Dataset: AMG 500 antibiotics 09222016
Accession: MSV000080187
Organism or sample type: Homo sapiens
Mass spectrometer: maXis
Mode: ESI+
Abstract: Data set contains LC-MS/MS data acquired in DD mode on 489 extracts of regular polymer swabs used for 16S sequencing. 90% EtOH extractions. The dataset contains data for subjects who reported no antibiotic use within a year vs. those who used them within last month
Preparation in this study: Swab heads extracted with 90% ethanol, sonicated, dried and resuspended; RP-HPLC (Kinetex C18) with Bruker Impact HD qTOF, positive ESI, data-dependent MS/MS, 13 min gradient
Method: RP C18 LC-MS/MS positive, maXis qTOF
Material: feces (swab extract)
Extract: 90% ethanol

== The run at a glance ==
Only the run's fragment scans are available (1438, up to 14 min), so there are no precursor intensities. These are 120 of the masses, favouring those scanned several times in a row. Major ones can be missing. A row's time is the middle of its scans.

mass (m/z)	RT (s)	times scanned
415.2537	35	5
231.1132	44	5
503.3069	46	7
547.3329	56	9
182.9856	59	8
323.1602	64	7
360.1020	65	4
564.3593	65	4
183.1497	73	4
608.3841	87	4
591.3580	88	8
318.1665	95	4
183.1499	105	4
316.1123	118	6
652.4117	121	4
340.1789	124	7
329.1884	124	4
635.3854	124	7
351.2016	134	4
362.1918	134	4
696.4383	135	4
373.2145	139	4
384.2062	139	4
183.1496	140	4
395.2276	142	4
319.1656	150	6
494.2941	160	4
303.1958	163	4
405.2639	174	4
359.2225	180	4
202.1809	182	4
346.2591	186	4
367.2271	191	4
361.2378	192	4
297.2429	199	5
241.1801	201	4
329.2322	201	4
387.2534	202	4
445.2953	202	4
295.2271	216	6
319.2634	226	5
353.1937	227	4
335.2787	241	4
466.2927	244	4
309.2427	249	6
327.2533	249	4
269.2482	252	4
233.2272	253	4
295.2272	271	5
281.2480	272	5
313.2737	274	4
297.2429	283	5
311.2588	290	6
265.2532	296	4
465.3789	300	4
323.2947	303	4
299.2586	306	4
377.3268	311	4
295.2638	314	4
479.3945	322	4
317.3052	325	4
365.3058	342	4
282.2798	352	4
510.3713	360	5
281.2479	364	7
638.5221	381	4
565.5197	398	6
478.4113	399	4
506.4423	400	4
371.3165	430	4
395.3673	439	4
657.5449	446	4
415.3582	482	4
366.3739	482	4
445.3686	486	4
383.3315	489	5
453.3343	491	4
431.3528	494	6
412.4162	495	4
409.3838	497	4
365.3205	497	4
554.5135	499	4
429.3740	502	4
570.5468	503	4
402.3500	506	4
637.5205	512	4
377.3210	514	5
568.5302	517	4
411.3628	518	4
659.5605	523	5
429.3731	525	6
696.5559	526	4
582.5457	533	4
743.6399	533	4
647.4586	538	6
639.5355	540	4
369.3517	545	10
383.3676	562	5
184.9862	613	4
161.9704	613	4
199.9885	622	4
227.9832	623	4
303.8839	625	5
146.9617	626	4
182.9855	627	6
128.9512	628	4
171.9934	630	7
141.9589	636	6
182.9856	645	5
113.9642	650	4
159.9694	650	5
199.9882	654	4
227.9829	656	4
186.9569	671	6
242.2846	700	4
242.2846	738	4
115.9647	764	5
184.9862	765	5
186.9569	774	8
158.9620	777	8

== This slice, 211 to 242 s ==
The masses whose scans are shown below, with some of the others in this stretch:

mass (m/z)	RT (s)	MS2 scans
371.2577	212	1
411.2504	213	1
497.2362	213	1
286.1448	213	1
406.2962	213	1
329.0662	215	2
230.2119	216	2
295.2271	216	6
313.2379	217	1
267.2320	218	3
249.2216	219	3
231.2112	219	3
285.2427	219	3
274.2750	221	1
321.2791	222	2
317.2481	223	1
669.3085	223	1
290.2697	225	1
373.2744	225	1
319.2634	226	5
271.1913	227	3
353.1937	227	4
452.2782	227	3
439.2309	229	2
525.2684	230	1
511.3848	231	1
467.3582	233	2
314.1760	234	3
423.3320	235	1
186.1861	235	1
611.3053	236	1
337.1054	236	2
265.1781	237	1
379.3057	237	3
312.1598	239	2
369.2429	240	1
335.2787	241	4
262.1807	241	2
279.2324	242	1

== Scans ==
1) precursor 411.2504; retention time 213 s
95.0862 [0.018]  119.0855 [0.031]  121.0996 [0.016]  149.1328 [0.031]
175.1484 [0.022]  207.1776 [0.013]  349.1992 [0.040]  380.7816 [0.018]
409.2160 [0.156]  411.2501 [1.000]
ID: Best ion formula, uncertain: C24H36NaO4+. This scan alone may not settle the call.

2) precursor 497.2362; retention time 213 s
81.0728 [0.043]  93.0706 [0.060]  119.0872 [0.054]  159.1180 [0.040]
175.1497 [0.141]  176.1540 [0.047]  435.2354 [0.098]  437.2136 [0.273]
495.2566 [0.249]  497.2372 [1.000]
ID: Best ion formula, uncertain: C23H38NaO10+.

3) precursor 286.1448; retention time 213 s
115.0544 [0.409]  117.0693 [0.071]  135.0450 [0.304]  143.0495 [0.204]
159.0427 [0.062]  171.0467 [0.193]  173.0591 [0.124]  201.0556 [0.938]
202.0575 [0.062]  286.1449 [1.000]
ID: Tentative: Piperine (C17H19NO3, [M+H]+), O=C(C=CC=Cc1ccc2c(c1)OCO2)N1CCCCC1, or a close isomer. Class: Alkaloids and derivatives.
Peak formulas, by exact mass: 115.0544 C9H7+ (C8H13NO3 lost); 117.0693 C9H9+ (C8H11NO3 lost); 135.0450 C8H7O2+ (C9H13NO lost); 143.0495 C10H7O+ (C7H13NO2 lost); 173.0591 C11H9O2+ (C6H11NO lost); 201.0556 C12H9O3+ (C5H11N lost); 286.1449 C17H20NO3+ (precursor)

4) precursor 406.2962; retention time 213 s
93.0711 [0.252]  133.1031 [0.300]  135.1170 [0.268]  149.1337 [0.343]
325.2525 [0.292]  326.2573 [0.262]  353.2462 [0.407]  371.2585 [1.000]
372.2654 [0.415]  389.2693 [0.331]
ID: Likely formula C24H36O4 ([M+NH4]+, ion C24H40NO4+). Likely class: Steroids and steroid derivatives.
Chance of each structure for C24H36O4 [M+NH4]+: 3,12-Diketocholanic acid, CC(CCC(=O)O)C1CCC2C3CCC4CC(=O)CCC4(C)C3CC(=O)C12C 0.25; C=C1C(=O)OCC1C1CCC2(O)C3CCC4CC(O)CCC4(C)C3CCC12C 0.12; 3,7-Diketocholanic acid, CC(CCC(=O)O)C1CCC2C3C(=O)CC4CC(=O)CCC4(C)C3CCC12C 0.07; 3,6-Diketocholanic acid, CC(CCC(=O)O)C1CCC2C3CC(=O)C4CC(=O)CCC4(C)C3CCC12C 0.05; other 0.51
Peak formulas, by exact mass: 135.1170 C10H15+; 149.1337 C11H17+; 325.2525 C23H33O+; 353.2462 C24H33O2+ (2 H2O + NH3 lost); 371.2585 C24H35O3+ (H2O + NH3 lost); 372.2654 C24H36O3+•; 389.2693 C24H37O4+ (NH3 lost)

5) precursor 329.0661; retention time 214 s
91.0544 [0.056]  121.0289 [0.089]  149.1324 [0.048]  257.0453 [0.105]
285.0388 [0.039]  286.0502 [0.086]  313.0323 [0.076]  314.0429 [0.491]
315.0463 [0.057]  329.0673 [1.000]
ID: Likely formula C17H12O7 ([M+H]+, ion C17H13O7+).
Peak formulas, by exact mass: 91.0544 C7H7+; 121.0289 C7H5O2+; 257.0453 C14H9O5+ (C3H4O2 lost); 285.0388 C15H9O6+ (C2H4O lost); 314.0429 C16H10O7+•; 329.0673 C17H13O7+ (precursor)

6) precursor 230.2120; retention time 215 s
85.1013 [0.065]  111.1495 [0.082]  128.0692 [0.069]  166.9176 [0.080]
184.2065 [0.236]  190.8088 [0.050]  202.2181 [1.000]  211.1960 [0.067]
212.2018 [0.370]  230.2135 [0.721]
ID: Likely formula C13H27NO2 ([M+H]+, ion C13H28NO2+).
Peak formulas, by exact mass: 85.1013 C6H13+ (C7H15NO2 lost); 184.2065 C12H26N+ (CH2O2 lost); 202.2181 C12H28NO+ (CO lost); 212.2018 C13H26NO+ (H2O lost); 230.2135 C13H28NO2+ (precursor)

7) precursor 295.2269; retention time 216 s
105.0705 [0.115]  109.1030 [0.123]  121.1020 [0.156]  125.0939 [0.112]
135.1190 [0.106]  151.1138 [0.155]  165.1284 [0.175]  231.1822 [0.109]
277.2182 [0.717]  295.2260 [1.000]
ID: Ion formula C18H31O3+; adduct and structure open.

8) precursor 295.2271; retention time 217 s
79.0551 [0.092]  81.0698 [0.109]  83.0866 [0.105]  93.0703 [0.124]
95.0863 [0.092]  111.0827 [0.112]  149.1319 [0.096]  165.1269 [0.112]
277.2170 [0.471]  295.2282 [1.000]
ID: Ion formula C18H31O3+; adduct and structure open.
Peak formulas, by exact mass: 79.0551 C6H7+; 81.0698 C6H9+; 83.0866 C6H11+; 93.0703 C7H9+; 95.0863 C7H11+; 149.1319 C11H17+ (C7H14O3 lost); 165.1269 C11H17O+ (C7H14O2 lost); 277.2170 C18H29O2+ (H2O lost); 295.2282 C18H31O3+ (precursor)

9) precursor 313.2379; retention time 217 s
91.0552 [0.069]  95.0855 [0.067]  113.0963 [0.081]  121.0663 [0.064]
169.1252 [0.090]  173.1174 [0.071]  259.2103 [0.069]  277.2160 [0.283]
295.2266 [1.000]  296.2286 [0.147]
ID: Likely formula C18H32O4 ([M+H]+, ion C18H33O4+).
Peak formulas, by exact mass: 91.0552 C7H7+; 95.0855 C7H11+; 113.0963 C7H13O+; 173.1174 C9H17O3+ (C9H16O lost); 277.2160 C18H29O2+ (2 H2O lost); 295.2266 C18H31O3+ (H2O lost)

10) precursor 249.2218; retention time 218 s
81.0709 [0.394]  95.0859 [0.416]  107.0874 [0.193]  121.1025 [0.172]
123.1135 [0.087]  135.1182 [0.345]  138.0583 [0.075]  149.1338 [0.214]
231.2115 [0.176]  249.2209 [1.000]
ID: Ion formula C17H29O+; adduct and structure open. This ion alone may not settle the call.

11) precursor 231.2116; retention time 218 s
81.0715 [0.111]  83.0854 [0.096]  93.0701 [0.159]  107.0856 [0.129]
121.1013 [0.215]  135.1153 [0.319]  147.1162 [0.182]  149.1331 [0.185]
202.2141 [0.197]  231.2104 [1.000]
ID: Best ion formula, uncertain: C17H27+. This ion alone may not settle the call.

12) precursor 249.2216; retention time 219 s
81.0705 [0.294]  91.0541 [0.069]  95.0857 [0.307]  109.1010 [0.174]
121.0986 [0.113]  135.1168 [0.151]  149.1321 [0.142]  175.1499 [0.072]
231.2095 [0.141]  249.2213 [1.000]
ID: Ion formula C17H29O+; adduct and structure open.
Peak formulas, by exact mass: 81.0705 C6H9+ (C11H20O lost); 91.0541 C7H7+ (C10H22O lost); 95.0857 C7H11+ (C10H18O lost); 109.1010 C8H13+ (C9H16O lost); 135.1168 C10H15+ (C7H14O lost); 149.1321 C11H17+ (C6H12O lost); 249.2213 C17H29O+ (precursor)

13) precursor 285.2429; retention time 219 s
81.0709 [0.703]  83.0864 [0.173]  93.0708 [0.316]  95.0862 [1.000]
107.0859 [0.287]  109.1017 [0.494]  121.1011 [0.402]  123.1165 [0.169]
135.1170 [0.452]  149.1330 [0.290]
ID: Ion formula C17H33O3+; adduct and structure open.
Peak formulas, by exact mass: 81.0709 C6H9+; 83.0864 C6H11+; 93.0708 C7H9+; 95.0862 C7H11+ (C10H22O3 lost); 107.0859 C8H11+; 109.1017 C8H13+ (C9H20O3 lost); 121.1011 C9H13+; 123.1165 C9H15+ (C8H18O3 lost); 135.1170 C10H15+; 149.1330 C11H17+

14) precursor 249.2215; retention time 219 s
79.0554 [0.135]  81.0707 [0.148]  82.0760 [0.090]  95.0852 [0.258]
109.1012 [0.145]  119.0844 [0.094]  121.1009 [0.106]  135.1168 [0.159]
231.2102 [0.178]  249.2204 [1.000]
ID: Ion formula C17H29O+; adduct and structure open. This ion alone may not settle the call.
Peak formulas, by exact mass: 81.0707 C6H9+ (C11H20O lost); 95.0852 C7H11+ (C10H18O lost); 109.1012 C8H13+ (C9H16O lost); 121.1009 C9H13+ (C8H16O lost); 135.1168 C10H15+ (C7H14O lost); 231.2102 C17H27+ (H2O lost); 249.2204 C17H29O+ (precursor)

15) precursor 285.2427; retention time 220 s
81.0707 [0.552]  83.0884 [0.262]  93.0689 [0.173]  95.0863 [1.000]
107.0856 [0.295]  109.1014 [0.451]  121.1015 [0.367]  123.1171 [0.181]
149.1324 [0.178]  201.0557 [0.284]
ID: Ion formula C17H33O3+; adduct and structure open.
Peak formulas, by exact mass: 81.0707 C6H9+; 95.0863 C7H11+ (C10H22O3 lost); 107.0856 C8H11+; 109.1014 C8H13+ (C9H20O3 lost); 121.1015 C9H13+; 123.1171 C9H15+ (C8H18O3 lost); 149.1324 C11H17+

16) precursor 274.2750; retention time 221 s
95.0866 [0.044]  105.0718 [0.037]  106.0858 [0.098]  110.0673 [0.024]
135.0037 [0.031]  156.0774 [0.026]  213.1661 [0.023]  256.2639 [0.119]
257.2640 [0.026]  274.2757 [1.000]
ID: Ion formula C16H36NO2+; adduct and structure open.
Peak formulas, by exact mass: 95.0866 C7H11+; 106.0858 C4H12NO2+ (C12H24 lost); 256.2639 C16H34NO+ (H2O lost); 274.2757 C16H36NO2+ (precursor)

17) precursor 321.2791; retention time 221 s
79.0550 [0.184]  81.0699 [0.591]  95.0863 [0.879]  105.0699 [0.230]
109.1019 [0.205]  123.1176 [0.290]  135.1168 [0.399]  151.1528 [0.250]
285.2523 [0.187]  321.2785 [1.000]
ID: Ion formula C21H37O2+; adduct and structure open.

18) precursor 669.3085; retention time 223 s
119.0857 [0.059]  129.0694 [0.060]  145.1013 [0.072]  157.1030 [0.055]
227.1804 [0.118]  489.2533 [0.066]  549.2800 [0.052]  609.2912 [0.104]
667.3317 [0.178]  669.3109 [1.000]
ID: Best ion formula, uncertain: C31H50NaO14+. This scan alone may not settle the call.
Peak formulas, by exact mass: 119.0857 C9H11+; 129.0694 C10H9+; 145.1013 C11H13+; 227.1804 C17H23+; 489.2533 C20H41O13+ (C11H9NaO lost); 669.3109 C31H50NaO14+ (precursor)

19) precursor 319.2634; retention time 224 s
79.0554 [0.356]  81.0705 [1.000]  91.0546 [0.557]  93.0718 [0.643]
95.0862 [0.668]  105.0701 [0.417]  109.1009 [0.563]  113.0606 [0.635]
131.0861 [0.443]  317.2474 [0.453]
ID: Ion formula C21H35O2+; adduct and structure open.
Peak formulas, by exact mass: 79.0554 C6H7+; 81.0705 C6H9+; 91.0546 C7H7+; 95.0862 C7H11+; 105.0701 C8H9+; 109.1009 C8H13+; 113.0606 C6H9O2+; 131.0861 C10H11+ (C11H24O2 lost)

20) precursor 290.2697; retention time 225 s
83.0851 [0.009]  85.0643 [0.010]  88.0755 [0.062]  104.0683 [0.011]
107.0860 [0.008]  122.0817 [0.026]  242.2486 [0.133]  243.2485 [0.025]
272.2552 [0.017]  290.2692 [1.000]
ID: Likely formula C16H35NO3 ([M+H]+, ion C16H36NO3+). Likely class: Organonitrogen compounds.
Chance of each structure for C16H35NO3 [M+H]+: N,N-bis(2-hydroxyethyl)dodecan-1-amine oxide, CCCCCCCCCCCC[N+]([O-])(CCO)CCO 0.46; other 0.54
Peak formulas, by exact mass: 83.0851 C6H11+; 85.0643 C5H9O+; 88.0755 C4H10NO+; 107.0860 C8H11+; 122.0817 C4H12NO3+ (C12H24 lost); 242.2486 C15H32NO+ (CH4O2 lost); 290.2692 C16H36NO3+ (precursor)

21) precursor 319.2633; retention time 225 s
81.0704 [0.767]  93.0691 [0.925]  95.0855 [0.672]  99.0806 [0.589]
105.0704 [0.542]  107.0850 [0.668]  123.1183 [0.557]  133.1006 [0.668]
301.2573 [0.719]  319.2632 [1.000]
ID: Ion formula C21H35O2+; adduct and structure open.
Peak formulas, by exact mass: 81.0704 C6H9+; 93.0691 C7H9+; 95.0855 C7H11+; 99.0806 C6H11O+; 105.0704 C8H9+; 107.0850 C8H11+; 133.1006 C10H13+ (C11H22O2 lost); 319.2632 C21H35O2+ (precursor)

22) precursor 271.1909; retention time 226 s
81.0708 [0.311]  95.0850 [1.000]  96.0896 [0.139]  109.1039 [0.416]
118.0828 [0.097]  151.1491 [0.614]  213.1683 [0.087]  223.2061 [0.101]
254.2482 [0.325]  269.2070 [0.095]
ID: Likely formula C15H26O4 ([M+H]+, ion C15H27O4+).
Peak formulas, by exact mass: 81.0708 C6H9+ (C9H18O4 lost); 95.0850 C7H11+ (C8H16O4 lost); 151.1491 C11H19+ (C4H8O4 lost)

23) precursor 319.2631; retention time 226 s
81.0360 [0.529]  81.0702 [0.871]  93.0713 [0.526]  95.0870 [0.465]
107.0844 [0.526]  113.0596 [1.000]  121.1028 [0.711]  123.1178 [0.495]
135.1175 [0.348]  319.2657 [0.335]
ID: Ion formula C21H35O2+; adduct and structure open.

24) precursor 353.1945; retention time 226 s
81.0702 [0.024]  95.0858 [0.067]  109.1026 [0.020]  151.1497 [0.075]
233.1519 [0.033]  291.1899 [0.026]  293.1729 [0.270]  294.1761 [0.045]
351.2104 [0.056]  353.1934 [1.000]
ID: Likely formula C17H30O6 ([M+Na]+, ion C17H30NaO6+).
Chance of each structure for C17H30O6 [M+Na]+: (3,7-diacetyloxy-2,8-dimethylnonan-5-yl) acetate, CC(=O)OC(CC(OC(C)=O)C(C)C)CC(OC(C)=O)C(C)C 0.11; 2,2-bis(acetyloxymethyl)nonyl acetate, CCCCCCCC(COC(C)=O)(COC(C)=O)COC(C)=O 0.11; other 0.78
Peak formulas, by exact mass: 81.0702 C6H9+; 95.0858 C7H11+; 233.1519 C13H22NaO2+ (C4H8O4 lost); 293.1729 C15H26NaO4+ (C2H4O2 lost); 353.1934 C17H30NaO6+ (precursor)

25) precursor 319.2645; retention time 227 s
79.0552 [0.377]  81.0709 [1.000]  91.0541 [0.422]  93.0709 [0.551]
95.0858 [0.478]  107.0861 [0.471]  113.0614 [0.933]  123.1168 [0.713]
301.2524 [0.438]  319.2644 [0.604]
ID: Ion formula C21H35O2+; adduct and structure open.
Peak formulas, by exact mass: 79.0552 C6H7+; 81.0709 C6H9+; 91.0541 C7H7+; 93.0709 C7H9+; 95.0858 C7H11+; 107.0861 C8H11+; 123.1168 C9H15+ (C12H20O2 lost); 301.2524 C21H33O+ (H2O lost); 319.2644 C21H35O2+ (precursor)

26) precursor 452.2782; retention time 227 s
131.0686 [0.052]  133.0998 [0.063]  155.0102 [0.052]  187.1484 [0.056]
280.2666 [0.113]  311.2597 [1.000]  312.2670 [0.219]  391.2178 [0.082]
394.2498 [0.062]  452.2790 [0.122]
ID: Fragments are those of a lysophosphatidylethanolamine. Mass fits LPE 16:1, C21H42NO7P, as [M+H]+. The chain is known only by its carbons and double bonds.
Peak formulas, by exact mass: 155.0102 C3H8O5P+; 187.1484 C14H19+; 311.2597 C19H35O3+ (C2H8NO4P lost); 452.2790 C21H43NO7P+ (precursor)

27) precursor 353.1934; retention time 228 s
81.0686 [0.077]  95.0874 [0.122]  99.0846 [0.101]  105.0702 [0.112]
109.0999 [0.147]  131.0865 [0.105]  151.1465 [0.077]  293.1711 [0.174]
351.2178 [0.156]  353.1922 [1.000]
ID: Best ion formula, uncertain: C17H30NaO6+. This scan alone may not settle the call.

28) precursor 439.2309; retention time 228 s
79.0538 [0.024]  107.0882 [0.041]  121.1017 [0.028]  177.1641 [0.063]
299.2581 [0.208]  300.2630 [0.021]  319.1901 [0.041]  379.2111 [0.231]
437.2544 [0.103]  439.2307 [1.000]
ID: Likely formula C21H36O8 ([M+Na]+, ion C21H36NaO8+).
Peak formulas, by exact mass: 79.0538 C6H7+; 121.1017 C9H13+; 177.1641 C13H21+; 299.2581 C18H35O3+ (C3HNaO5 lost); 439.2307 C21H36NaO8+ (precursor)

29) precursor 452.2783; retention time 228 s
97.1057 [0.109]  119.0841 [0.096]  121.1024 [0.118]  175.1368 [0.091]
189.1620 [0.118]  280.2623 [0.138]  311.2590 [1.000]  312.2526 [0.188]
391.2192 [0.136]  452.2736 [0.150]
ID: Level 3: LPE 16:1 | C21H42NO7P | [M+H]+. The chain is known only by its carbons and double bonds.
Peak formulas, by exact mass: 121.1024 C9H13+; 311.2590 C19H35O3+ (C2H8NO4P lost); 312.2526 C18H34NO3+ (C3H9O4P lost); 452.2736 C21H43NO7P+ (precursor)

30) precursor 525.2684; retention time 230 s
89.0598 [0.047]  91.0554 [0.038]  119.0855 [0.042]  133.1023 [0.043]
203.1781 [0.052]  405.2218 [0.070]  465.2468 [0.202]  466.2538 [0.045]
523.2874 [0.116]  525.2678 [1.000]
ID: Neutral losses: C2H4O2 to 465.2468. By mass alone: 133.1023 C10H13+, 119.0855 C9H11+, 89.0598 C4H9O2+. Commonly read as 89.0598 (polyethylene glycol unit), though other structures fit.

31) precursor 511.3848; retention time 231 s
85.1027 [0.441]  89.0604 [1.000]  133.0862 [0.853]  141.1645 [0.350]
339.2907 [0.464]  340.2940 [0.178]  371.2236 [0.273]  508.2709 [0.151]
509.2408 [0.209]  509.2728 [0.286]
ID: Likely formula C26H54O9 ([M+H]+, ion C26H55O9+).

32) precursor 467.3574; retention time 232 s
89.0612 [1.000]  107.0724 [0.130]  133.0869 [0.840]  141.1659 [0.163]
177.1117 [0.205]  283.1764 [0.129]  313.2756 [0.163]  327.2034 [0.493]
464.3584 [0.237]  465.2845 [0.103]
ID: Best ion formula, uncertain: C24H51O8+. This scan alone may not settle the call.

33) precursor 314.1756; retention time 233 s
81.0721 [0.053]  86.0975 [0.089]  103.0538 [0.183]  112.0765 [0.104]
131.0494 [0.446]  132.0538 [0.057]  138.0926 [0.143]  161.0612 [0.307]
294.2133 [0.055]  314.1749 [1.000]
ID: Best ion formula, uncertain: C19H24NO3+. This scan alone may not settle the call.
Peak formulas, by exact mass: 86.0975 C5H12N+; 103.0538 C8H7+; 112.0765 C6H10NO+; 131.0494 C9H7O+ (C10H17NO2 lost); 314.1749 C19H24NO3+ (precursor)

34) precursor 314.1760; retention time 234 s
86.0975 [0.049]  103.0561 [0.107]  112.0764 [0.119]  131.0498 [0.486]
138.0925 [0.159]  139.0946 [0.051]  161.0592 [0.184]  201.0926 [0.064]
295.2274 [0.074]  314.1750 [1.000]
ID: Ion formula C19H24NO3+; adduct and structure open. Likely class: Benzodioxoles.
Peak formulas, by exact mass: 86.0975 C5H12N+; 112.0764 C6H10NO+; 131.0498 C9H7O+ (C10H17NO2 lost); 138.0925 C8H12NO+ (C11H12O2 lost); 161.0592 C10H9O2+ (C9H15NO lost); 314.1750 C19H24NO3+ (precursor)

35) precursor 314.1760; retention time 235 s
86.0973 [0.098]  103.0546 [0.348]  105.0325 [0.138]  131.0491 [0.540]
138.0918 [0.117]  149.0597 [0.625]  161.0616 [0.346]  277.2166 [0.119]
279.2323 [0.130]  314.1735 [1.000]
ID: Ion formula C19H24NO3+; adduct and structure open.
Peak formulas, by exact mass: 86.0973 C5H12N+; 103.0546 C8H7+; 131.0491 C9H7O+ (C10H17NO2 lost); 138.0918 C8H12NO+ (C11H12O2 lost); 149.0597 C9H9O2+ (C10H15NO lost); 314.1735 C19H24NO3+ (precursor)

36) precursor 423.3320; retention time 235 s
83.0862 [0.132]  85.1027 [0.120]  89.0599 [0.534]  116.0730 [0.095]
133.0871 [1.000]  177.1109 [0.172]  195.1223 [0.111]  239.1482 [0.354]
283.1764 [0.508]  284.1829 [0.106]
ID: Likely formula C22H46O7 ([M+H]+, ion C22H47O7+). Likely class: Organooxygen compounds.
Chance of each structure for C22H46O7 [M+H]+: CCCCCCCCCCOCCOCCOCCOCCOCCOCCO 0.38; CCCCCCC(CCC)OCCOCCOCCOCCOCCOCCO 0.03; CCCCCC(CCCC)OCCOCCOCCOCCOCCOCCO 0.03; other 0.56
Peak formulas, by exact mass: 83.0862 C6H11+; 89.0599 C4H9O2+; 133.0871 C6H13O3+; 195.1223 C8H19O5+; 239.1482 C10H23O6+ (C12H24O lost); 283.1764 C12H27O7+ (C10H20 lost)

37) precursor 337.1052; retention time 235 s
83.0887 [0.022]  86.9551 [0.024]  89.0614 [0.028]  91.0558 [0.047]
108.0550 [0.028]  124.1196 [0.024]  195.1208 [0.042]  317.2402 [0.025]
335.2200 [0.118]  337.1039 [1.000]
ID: Best ion formula, uncertain: C18H18NaO5+.

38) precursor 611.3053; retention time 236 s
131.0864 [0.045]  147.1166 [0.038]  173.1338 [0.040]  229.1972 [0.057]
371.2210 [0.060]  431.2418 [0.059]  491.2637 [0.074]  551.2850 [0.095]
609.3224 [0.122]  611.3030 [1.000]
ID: Neutral losses: C2H4O2 to 551.2850, C6H12O6 to 431.2418. By mass alone: 147.1166 C11H15+, 131.0864 C10H11+.

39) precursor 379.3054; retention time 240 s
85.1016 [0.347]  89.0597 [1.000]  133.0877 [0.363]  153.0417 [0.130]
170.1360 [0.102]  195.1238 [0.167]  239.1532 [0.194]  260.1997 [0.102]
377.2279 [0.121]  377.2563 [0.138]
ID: Likely formula C20H42O6 ([M+H]+, ion C20H43O6+). Likely class: Organooxygen compounds.
Chance of each structure for C20H42O6 [M+H]+: 2-[2-[2-[2-(2-decoxyethoxy)ethoxy]ethoxy]ethoxy]ethanol, CCCCCCCCCCOCCOCCOCCOCCOCCO 0.38; CCCCCCC(C)CCOCCOCCOCCOCCOCCO 0.05; CC(C)CCCCCCCOCCOCCOCCOCCOCCO 0.04; other 0.53
Peak formulas, by exact mass: 85.1016 C6H13+; 89.0597 C4H9O2+; 195.1238 C8H19O5+ (C12H24O lost)

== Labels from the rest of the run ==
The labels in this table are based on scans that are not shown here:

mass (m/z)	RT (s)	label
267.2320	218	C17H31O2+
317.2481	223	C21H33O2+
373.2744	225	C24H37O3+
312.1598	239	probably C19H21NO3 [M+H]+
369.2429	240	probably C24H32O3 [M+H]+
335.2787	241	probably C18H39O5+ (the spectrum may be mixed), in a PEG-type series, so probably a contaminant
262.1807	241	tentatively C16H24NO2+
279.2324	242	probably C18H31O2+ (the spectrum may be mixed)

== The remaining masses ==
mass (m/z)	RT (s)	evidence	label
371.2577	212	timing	probably [M+H-H2O]+ of the molecule that gives 406.2962 (C24H36O4)
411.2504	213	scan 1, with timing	probably [M+Na]+ of the molecule that gives 406.2962 (C24H36O4)
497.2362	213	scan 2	tentatively C23H38NaO10+
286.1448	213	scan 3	tentatively Piperine or an isomer, C17H19NO3 [M+H]+
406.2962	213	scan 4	probably C24H36O4 [M+NH4]+
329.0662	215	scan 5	probably C17H12O7 [M+H]+
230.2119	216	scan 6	probably C13H27NO2 [M+H]+
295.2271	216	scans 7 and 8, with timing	probably [M+H-H2O]+ of the molecule that gives 313.2379 (C18H32O4)
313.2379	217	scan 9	probably C18H32O4 [M+H]+
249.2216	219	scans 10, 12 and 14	probably C17H29O+
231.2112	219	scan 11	tentatively C17H27+
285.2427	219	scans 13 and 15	C17H33O3+
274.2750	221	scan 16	C16H36NO2+
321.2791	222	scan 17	probably C21H37O2+
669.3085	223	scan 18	tentatively C31H50NaO14+
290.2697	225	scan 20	probably C16H35NO3 [M+H]+
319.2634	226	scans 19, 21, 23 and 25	C21H35O2+
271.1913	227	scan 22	probably C15H26O4 [M+H]+
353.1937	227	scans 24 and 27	probably C17H30O6 [M+Na]+
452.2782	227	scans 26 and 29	LPE 16:1, C21H42NO7P [M+H]+
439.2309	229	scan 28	probably C21H36O8 [M+Na]+
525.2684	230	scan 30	no label
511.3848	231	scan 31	probably C26H54O9 [M+H]+, in a PEG-type series, so probably a contaminant
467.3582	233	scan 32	tentatively C24H51O8+, in a PEG-type series, so probably a contaminant
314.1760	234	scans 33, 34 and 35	tentatively C19H24NO3+
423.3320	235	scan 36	probably C22H46O7 [M+H]+, in a PEG-type series, so probably a contaminant
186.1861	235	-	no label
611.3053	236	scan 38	no label
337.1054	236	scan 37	tentatively C18H18NaO5+
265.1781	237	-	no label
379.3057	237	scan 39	probably C20H42O6 [M+H]+, in a PEG-type series, so probably a contaminant

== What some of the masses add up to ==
- At 213 s, 3 masses probably come from one molecule, C24H36O4: 406.2962 [M+NH4]+, 411.2504 [M+Na]+ and 371.2577 [M+H-H2O]+.
- At 217 s, 2 masses probably come from one molecule, C18H32O4: 313.2379 [M+H]+ and 295.2271 [M+H-H2O]+.